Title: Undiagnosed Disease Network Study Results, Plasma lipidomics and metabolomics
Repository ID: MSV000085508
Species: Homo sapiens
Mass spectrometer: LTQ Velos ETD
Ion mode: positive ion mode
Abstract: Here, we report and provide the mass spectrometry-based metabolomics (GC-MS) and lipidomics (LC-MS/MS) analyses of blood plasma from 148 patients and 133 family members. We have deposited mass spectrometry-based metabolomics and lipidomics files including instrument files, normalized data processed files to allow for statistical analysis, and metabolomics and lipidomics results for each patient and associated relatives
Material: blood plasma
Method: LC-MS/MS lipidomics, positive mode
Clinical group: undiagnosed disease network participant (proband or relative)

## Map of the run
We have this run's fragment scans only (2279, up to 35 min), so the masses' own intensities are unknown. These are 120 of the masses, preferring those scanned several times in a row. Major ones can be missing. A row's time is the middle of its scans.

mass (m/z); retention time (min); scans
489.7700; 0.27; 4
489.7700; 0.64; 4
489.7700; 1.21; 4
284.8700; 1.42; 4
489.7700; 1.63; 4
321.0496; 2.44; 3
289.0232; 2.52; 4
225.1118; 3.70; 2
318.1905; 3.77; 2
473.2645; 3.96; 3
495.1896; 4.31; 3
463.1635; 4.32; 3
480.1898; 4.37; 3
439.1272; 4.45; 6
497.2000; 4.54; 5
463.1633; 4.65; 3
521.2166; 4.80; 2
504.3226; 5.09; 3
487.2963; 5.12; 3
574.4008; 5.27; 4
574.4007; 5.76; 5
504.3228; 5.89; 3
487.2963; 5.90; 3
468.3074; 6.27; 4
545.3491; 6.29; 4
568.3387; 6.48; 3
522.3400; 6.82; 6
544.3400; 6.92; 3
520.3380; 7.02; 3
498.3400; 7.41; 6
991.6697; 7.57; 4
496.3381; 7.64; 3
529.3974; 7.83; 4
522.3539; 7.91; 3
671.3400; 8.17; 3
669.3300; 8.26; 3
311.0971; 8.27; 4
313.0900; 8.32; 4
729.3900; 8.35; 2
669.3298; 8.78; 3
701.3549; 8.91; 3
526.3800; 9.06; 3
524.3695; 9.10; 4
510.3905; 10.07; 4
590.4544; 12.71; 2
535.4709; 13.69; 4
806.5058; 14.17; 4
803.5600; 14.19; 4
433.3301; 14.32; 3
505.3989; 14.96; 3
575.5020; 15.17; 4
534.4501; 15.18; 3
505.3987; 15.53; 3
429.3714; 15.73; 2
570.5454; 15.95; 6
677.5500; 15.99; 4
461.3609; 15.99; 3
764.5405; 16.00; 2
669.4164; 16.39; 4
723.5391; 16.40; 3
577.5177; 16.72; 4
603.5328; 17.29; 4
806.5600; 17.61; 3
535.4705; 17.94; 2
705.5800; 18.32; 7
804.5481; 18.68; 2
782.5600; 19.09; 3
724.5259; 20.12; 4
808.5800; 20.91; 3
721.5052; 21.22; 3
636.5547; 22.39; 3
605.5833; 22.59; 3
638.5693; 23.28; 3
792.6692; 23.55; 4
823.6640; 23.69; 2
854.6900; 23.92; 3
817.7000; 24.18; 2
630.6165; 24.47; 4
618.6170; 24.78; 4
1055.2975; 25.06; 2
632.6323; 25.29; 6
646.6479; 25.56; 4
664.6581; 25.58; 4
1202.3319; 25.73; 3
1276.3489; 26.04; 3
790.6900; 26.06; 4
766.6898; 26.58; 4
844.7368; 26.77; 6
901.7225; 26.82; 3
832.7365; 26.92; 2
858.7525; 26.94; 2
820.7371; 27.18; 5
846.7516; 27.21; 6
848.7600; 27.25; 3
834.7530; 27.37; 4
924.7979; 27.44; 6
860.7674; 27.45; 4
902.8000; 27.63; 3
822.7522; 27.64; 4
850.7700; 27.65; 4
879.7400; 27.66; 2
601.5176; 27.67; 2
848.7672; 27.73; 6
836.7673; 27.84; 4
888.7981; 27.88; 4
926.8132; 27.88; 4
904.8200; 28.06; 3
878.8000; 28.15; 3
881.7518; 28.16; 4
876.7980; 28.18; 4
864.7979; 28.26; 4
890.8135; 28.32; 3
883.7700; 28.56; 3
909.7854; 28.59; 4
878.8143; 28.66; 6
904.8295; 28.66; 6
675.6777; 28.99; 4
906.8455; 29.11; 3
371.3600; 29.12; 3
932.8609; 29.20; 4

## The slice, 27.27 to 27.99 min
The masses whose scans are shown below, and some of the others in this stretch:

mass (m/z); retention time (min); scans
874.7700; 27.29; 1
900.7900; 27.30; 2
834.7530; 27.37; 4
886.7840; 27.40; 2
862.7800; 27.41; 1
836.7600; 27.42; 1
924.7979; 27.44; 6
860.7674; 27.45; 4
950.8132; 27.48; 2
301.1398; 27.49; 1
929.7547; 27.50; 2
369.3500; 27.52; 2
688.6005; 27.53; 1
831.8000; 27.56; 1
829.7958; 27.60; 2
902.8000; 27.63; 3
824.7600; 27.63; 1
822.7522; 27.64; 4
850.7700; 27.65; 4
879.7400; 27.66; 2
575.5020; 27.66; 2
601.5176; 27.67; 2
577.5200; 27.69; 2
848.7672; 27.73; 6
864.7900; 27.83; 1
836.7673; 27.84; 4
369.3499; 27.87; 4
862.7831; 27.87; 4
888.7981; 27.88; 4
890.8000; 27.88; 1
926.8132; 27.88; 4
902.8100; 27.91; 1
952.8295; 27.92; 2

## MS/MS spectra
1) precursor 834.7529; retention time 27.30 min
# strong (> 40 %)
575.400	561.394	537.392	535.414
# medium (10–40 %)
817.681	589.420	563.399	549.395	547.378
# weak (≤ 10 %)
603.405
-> The ion is C52H100NO6+. A better scan would help confirm this. Some main peaks are unassigned, so the spectrum may be mixed.

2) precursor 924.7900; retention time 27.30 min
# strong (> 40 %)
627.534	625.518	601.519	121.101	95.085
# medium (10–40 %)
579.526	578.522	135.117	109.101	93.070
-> Ion formula probably C59H104NO6+.

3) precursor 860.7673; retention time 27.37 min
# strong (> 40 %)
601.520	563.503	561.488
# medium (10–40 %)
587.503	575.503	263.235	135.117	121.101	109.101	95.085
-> triacylglycerol; TG 51:3; C54H98O6; [M+NH4]+.
Peaks:
m/z 601.520 C39H69O4+
m/z 587.503 C38H67O4+
m/z 575.503 C37H67O4+
m/z 563.503 C36H67O4+
m/z 561.488 C36H65O4+
m/z 135.117 C10H15+
m/z 121.101 C9H13+
m/z 109.101 C8H13+
m/z 95.085 C7H11+

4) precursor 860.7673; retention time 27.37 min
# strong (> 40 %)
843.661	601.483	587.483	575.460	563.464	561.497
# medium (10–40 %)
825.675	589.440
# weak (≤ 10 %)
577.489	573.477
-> Ion formula probably C54H102NO6+. Some main peaks are unassigned, so the spectrum may be mixed.

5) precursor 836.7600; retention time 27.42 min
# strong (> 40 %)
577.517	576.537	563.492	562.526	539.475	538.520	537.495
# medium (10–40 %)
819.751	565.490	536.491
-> Ion formula probably C52H100NO6+. What was isolated is the M+2 isotope of that ion.

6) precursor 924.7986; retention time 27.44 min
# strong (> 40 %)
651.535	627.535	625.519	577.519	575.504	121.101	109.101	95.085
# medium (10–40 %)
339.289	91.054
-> Lipid: TG 56:6 (C59H102O6, [M+NH4]+).
Peaks:
m/z 651.535 C43H71O4+
m/z 627.535 C41H71O4+
m/z 625.519 C41H69O4+
m/z 577.519 C37H69O4+
m/z 575.504 C37H67O4+
m/z 339.289 C21H39O3+
m/z 121.101 C9H13+
m/z 109.101 C8H13+
m/z 95.085 C7H11+
m/z 91.054 C7H7+

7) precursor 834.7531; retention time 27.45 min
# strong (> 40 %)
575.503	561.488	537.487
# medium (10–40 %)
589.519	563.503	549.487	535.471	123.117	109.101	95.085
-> [M+NH4]+ of TG 49:2, C52H96O6 (rule-based lipid annotation). Sum composition; the individual chains are not resolved.
Peaks:
m/z 589.519 C38H69O4+
m/z 575.503 C37H67O4+
m/z 563.503 C36H67O4+
m/z 561.488 C36H65O4+
m/z 549.487 C35H65O4+
m/z 537.487 C34H65O4+
m/z 535.471 C34H63O4+
m/z 123.117 C9H15+
m/z 109.101 C8H13+
m/z 95.085 C7H11+

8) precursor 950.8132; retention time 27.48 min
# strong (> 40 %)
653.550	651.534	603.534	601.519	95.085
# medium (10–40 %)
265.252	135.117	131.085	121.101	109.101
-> Level 3: TG 58:7 | C61H104O6 | [M+NH4]+.
Peaks:
m/z 653.550 C43H73O4+
m/z 651.534 C43H71O4+
m/z 603.534 C39H71O4+
m/z 601.519 C39H69O4+
m/z 265.252 C18H33O+
m/z 135.117 C10H15+
m/z 131.085 C10H11+
m/z 121.101 C9H13+
m/z 109.101 C8H13+
m/z 95.085 C7H11+

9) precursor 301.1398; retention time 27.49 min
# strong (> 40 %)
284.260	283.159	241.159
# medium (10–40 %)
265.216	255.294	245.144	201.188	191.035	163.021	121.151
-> The ion is C16H22NaO4+. Another ion of the same compound would help confirm this.

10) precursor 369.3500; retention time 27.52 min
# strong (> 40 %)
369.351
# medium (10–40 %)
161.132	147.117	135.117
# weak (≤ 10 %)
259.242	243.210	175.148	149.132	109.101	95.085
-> The ion is C27H45+. Estimated probability 1.00.
Peaks:
m/z 369.351 C27H45+ (precursor)
m/z 259.242 C19H31+
m/z 243.210 C18H27+
m/z 175.148 C13H19+
m/z 161.132 C12H17+
m/z 149.132 C11H17+
m/z 147.117 C11H15+
m/z 135.117 C10H15+
m/z 109.101 C8H13+
m/z 95.085 C7H11+

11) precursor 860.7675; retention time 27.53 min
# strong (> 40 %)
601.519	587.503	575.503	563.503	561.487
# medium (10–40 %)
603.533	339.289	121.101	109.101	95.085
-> Level 3: TG 51:3 | C54H98O6 | [M+NH4]+.
Peaks:
m/z 603.533 C39H71O4+
m/z 601.519 C39H69O4+
m/z 587.503 C38H67O4+
m/z 575.503 C37H67O4+
m/z 563.503 C36H67O4+
m/z 561.487 C36H65O4+
m/z 339.289 C21H39O3+
m/z 121.101 C9H13+
m/z 109.101 C8H13+
m/z 95.085 C7H11+

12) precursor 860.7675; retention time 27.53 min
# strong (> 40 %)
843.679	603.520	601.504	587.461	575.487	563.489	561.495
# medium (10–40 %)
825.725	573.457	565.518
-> The ion is C54H102NO6+. Estimated probability 0.94.
Peaks:
m/z 603.520 C38H69NO4+•
m/z 601.504 C38H67NO4+•
m/z 565.518 C36H69O4+
m/z 563.489 C35H65NO4+•

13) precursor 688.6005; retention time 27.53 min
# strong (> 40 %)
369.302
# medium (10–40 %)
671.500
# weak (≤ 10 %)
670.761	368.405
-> Ion formula probably C47H78NO2+. Estimated probability 0.53.
Peaks:
m/z 369.302 C25H39NO+•

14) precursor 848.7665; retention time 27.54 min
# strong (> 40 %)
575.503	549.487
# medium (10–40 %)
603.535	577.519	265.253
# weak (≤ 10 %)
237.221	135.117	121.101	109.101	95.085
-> Lipid: TG 50:2 (C53H98O6, [M+NH4]+).
Peaks:
m/z 603.535 C39H71O4+
m/z 577.519 C37H69O4+
m/z 575.503 C37H67O4+
m/z 549.487 C35H65O4+
m/z 265.253 C18H33O+
m/z 237.221 C16H29O+
m/z 135.117 C10H15+
m/z 121.101 C9H13+
m/z 109.101 C8H13+
m/z 95.085 C7H11+

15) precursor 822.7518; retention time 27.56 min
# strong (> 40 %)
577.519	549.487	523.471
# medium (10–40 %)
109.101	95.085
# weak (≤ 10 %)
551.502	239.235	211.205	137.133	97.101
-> Level 3: TG 48:1 | C51H96O6 | [M+NH4]+.
Peaks:
m/z 577.519 C37H69O4+
m/z 551.502 C35H67O4+
m/z 549.487 C35H65O4+
m/z 523.471 C33H63O4+
m/z 211.205 C14H27O+
m/z 137.133 C10H17+
m/z 109.101 C8H13+
m/z 97.101 C7H13+
m/z 95.085 C7H11+

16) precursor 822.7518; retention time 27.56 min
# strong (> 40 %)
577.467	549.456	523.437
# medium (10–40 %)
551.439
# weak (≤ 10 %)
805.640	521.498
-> Ion formula probably C51H100NO6+. Some main peaks are unassigned, so the spectrum may be mixed.

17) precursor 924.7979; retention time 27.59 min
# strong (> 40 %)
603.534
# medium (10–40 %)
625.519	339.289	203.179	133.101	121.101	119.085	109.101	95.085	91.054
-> Lipid: TG 56:6 (C59H102O6, [M+NH4]+).
Peaks:
m/z 625.519 C41H69O4+
m/z 603.534 C39H71O4+
m/z 339.289 C21H39O3+
m/z 203.179 C15H23+
m/z 133.101 C10H13+
m/z 121.101 C9H13+
m/z 119.085 C9H11+
m/z 109.101 C8H13+
m/z 95.085 C7H11+
m/z 91.054 C7H7+

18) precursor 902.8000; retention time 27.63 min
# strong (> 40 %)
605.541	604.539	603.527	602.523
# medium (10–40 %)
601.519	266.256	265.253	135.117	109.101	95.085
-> Fragments with one fitting formula: 135.117 C10H15+, 109.101 C8H13+, 95.085 C7H11+.

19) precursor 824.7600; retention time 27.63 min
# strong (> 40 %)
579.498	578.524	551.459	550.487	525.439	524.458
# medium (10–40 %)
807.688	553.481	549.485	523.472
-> Ion formula probably C51H100NO6+. What was isolated is the M+2 isotope of that ion.

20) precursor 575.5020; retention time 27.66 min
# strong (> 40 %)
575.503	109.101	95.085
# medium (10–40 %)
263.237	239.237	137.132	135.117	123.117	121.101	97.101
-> The ion is C37H67O4+. Estimated probability 0.99.
Peaks:
m/z 575.503 C37H67O4+ (precursor)
m/z 263.237 C18H31O+
m/z 239.237 C16H31O+
m/z 137.132 C10H17+
m/z 135.117 C10H15+
m/z 123.117 C9H15+
m/z 121.101 C9H13+
m/z 109.101 C8H13+
m/z 97.101 C7H13+
m/z 95.085 C7H11+

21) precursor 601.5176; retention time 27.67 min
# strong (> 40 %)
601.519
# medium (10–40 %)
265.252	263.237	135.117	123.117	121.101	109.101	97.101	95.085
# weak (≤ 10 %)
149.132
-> Ion formula probably C39H69O4+. Estimated probability 0.85.
Peaks:
m/z 601.519 C39H69O4+ (precursor)
m/z 265.252 C18H33O+
m/z 263.237 C18H31O+
m/z 149.132 C11H17+
m/z 135.117 C10H15+
m/z 123.117 C9H15+
m/z 121.101 C9H13+
m/z 109.101 C8H13+
m/z 97.101 C7H13+
m/z 95.085 C7H11+

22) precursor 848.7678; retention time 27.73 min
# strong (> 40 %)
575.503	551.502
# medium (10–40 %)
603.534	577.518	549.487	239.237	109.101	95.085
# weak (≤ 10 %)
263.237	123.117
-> Level 3: TG 50:2 | C53H98O6 | [M+NH4]+.
Peaks:
m/z 603.534 C39H71O4+
m/z 577.518 C37H69O4+
m/z 575.503 C37H67O4+
m/z 551.502 C35H67O4+
m/z 549.487 C35H65O4+
m/z 263.237 C18H31O+
m/z 239.237 C16H31O+
m/z 123.117 C9H15+
m/z 109.101 C8H13+
m/z 95.085 C7H11+

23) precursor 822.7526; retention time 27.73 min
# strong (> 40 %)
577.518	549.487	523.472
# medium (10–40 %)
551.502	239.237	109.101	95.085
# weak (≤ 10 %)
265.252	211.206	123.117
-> Level 3: TG 48:1 | C51H96O6 | [M+NH4]+.
Peaks:
m/z 577.518 C37H69O4+
m/z 551.502 C35H67O4+
m/z 549.487 C35H65O4+
m/z 523.472 C33H63O4+
m/z 265.252 C18H33O+
m/z 239.237 C16H31O+
m/z 211.206 C14H27O+
m/z 123.117 C9H15+
m/z 109.101 C8H13+
m/z 95.085 C7H11+

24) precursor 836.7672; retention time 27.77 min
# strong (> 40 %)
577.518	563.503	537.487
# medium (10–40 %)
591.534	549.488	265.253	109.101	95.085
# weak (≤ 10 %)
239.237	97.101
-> Level 3: TG 49:1 | C52H98O6 | [M+NH4]+. Sum composition; the individual chains are not resolved.
Peaks:
m/z 591.534 C38H71O4+
m/z 577.518 C37H69O4+
m/z 563.503 C36H67O4+
m/z 549.488 C35H65O4+
m/z 537.487 C34H65O4+
m/z 265.253 C18H33O+
m/z 239.237 C16H31O+
m/z 109.101 C8H13+
m/z 97.101 C7H13+
m/z 95.085 C7H11+

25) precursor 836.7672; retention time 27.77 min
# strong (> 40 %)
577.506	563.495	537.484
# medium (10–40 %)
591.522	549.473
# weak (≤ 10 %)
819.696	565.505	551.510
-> The ion is C52H102NO6+. A better scan would help confirm this.

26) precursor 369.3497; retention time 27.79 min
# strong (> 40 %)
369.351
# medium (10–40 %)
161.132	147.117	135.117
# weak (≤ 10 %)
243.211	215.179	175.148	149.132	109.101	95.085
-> The ion is C27H45+. Estimated probability 1.00.
Peaks:
m/z 369.351 C27H45+ (precursor)
m/z 243.211 C18H27+
m/z 215.179 C16H23+
m/z 175.148 C13H19+
m/z 161.132 C12H17+
m/z 149.132 C11H17+
m/z 147.117 C11H15+
m/z 135.117 C10H15+
m/z 109.101 C8H13+
m/z 95.085 C7H11+

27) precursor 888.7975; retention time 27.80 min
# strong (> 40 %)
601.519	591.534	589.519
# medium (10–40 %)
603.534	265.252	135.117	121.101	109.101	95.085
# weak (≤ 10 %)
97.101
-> triacylglycerol; TG 53:3; C56H102O6; [M+NH4]+.
Peaks:
m/z 603.534 C39H71O4+
m/z 601.519 C39H69O4+
m/z 591.534 C38H71O4+
m/z 589.519 C38H69O4+
m/z 265.252 C18H33O+
m/z 135.117 C10H15+
m/z 121.101 C9H13+
m/z 109.101 C8H13+
m/z 97.101 C7H13+
m/z 95.085 C7H11+

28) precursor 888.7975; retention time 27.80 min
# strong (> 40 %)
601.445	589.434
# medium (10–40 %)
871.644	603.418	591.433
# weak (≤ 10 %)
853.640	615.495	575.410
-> The ion is C56H106NO6+. A better scan would help confirm this. Some main peaks are unassigned, so the spectrum may be mixed.

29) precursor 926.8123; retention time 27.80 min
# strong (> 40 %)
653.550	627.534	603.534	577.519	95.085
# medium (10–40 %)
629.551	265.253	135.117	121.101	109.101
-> Level 3: TG 56:5 | C59H104O6 | [M+NH4]+.
Peaks:
m/z 653.550 C43H73O4+
m/z 629.551 C41H73O4+
m/z 627.534 C41H71O4+
m/z 603.534 C39H71O4+
m/z 577.519 C37H69O4+
m/z 265.253 C18H33O+
m/z 135.117 C10H15+
m/z 121.101 C9H13+
m/z 109.101 C8H13+
m/z 95.085 C7H11+

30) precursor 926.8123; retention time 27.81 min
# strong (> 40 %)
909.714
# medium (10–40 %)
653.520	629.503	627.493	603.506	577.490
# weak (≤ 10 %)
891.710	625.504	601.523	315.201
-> The ion is C59H108NO6+. A better scan would help confirm this. Some main peaks are unassigned, so the spectrum may be mixed.

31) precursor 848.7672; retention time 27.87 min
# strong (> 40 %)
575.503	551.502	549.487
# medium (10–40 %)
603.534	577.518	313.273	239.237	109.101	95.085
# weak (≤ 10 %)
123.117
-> triacylglycerol; TG 50:2; C53H98O6; [M+NH4]+.
Peaks:
m/z 603.534 C39H71O4+
m/z 577.518 C37H69O4+
m/z 575.503 C37H67O4+
m/z 551.502 C35H67O4+
m/z 549.487 C35H65O4+
m/z 313.273 C19H37O3+
m/z 239.237 C16H31O+
m/z 123.117 C9H15+
m/z 109.101 C8H13+
m/z 95.085 C7H11+

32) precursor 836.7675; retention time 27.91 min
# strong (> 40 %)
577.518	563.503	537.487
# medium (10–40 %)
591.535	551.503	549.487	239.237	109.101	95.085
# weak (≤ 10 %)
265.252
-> triacylglycerol; TG 49:1; C52H98O6; [M+NH4]+.
Peaks:
m/z 591.535 C38H71O4+
m/z 577.518 C37H69O4+
m/z 563.503 C36H67O4+
m/z 551.503 C35H67O4+
m/z 549.487 C35H65O4+
m/z 537.487 C34H65O4+
m/z 265.252 C18H33O+
m/z 239.237 C16H31O+
m/z 109.101 C8H13+
m/z 95.085 C7H11+

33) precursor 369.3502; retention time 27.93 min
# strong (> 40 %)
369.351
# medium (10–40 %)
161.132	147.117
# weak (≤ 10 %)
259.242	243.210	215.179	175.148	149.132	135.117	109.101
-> The ion is C27H45+. Estimated probability 1.00. Class: Steroids and steroid derivatives.
Peaks:
m/z 369.351 C27H45+ (precursor)
m/z 259.242 C19H31+
m/z 243.210 C18H27+
m/z 215.179 C16H23+
m/z 175.148 C13H19+
m/z 161.132 C12H17+
m/z 149.132 C11H17+
m/z 147.117 C11H15+
m/z 135.117 C10H15+
m/z 109.101 C8H13+

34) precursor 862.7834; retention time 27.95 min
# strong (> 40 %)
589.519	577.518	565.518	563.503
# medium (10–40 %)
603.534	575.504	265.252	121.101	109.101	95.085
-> Level 3: TG 51:2 | C54H100O6 | [M+NH4]+.
Peaks:
m/z 603.534 C39H71O4+
m/z 589.519 C38H69O4+
m/z 577.518 C37H69O4+
m/z 575.504 C37H67O4+
m/z 565.518 C36H69O4+
m/z 563.503 C36H67O4+
m/z 265.252 C18H33O+
m/z 121.101 C9H13+
m/z 109.101 C8H13+
m/z 95.085 C7H11+

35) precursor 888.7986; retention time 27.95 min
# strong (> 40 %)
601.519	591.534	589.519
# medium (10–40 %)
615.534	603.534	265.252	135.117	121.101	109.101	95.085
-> [M+NH4]+ of TG 53:3, C56H102O6 (rule-based lipid annotation).
Peaks:
m/z 615.534 C40H71O4+
m/z 603.534 C39H71O4+
m/z 601.519 C39H69O4+
m/z 591.534 C38H71O4+
m/z 589.519 C38H69O4+
m/z 265.252 C18H33O+
m/z 135.117 C10H15+
m/z 121.101 C9H13+
m/z 109.101 C8H13+
m/z 95.085 C7H11+

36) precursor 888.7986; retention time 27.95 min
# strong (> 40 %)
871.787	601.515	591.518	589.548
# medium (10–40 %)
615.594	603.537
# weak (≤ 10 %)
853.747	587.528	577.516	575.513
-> [M+NH4]+ of TG 53:3, C56H102O6 (rule-based lipid annotation).
Peaks:
m/z 615.594 C41H77NO2+•
m/z 577.516 C37H69O4+

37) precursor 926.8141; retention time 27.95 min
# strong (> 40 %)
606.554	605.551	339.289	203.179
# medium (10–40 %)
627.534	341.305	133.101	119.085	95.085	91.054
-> [M+NH4]+ of TG 56:5, C59H104O6 (rule-based lipid annotation).
Peaks:
m/z 627.534 C41H71O4+
m/z 605.551 C39H73O4+
m/z 341.305 C21H41O3+
m/z 339.289 C21H39O3+
m/z 203.179 C15H23+
m/z 133.101 C10H13+
m/z 119.085 C9H11+
m/z 95.085 C7H11+
m/z 91.054 C7H7+

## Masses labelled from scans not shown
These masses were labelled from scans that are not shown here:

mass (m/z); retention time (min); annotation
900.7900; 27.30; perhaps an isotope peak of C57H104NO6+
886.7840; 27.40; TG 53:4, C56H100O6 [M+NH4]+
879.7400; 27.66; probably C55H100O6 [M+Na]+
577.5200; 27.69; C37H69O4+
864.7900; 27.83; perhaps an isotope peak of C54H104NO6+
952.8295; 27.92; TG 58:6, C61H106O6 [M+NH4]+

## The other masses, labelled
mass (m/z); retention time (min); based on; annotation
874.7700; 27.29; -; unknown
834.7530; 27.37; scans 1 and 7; TG 49:2, C52H96O6 [M+NH4]+
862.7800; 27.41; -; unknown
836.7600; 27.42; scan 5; perhaps an isotope peak of C52H100NO6+
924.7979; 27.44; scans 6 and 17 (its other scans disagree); TG 56:6, C59H102O6 [M+NH4]+
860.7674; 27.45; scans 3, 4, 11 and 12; TG 51:3, C54H98O6 [M+NH4]+
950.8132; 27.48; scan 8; TG 58:7, C61H104O6 [M+NH4]+
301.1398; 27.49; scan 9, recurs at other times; probably C16H22NaO4+ (perhaps background, or a peak's tail)
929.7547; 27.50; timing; probably [M+Na]+ of the molecule that gives 924.7979 (TG 56:6)
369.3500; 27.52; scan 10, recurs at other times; C27H45+ (perhaps background, or a peak's tail)
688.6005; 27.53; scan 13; tentatively C47H78NO2+
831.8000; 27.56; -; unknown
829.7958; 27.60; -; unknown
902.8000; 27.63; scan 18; unknown
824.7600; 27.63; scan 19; perhaps an isotope peak of C51H100NO6+
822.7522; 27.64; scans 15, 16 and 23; TG 48:1, C51H96O6 [M+NH4]+
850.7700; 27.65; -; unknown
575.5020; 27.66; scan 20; C37H67O4+
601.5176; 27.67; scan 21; tentatively C39H69O4+
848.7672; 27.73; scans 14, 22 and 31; TG 50:2, C53H98O6 [M+NH4]+
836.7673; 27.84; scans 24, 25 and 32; TG 49:1, C52H98O6 [M+NH4]+
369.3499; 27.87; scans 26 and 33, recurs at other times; C27H45+ (perhaps background, or a peak's tail)
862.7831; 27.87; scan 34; TG 51:2, C54H100O6 [M+NH4]+
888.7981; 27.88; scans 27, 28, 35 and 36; TG 53:3, C56H102O6 [M+NH4]+
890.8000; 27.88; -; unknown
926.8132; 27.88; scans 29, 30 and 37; TG 56:5, C59H104O6 [M+NH4]+
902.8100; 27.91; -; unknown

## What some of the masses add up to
- At 27.44 min, 2 masses probably come from one molecule, TG 56:6 (C59H102O6): 924.7979 [M+NH4]+ and 929.7547 [M+Na]+.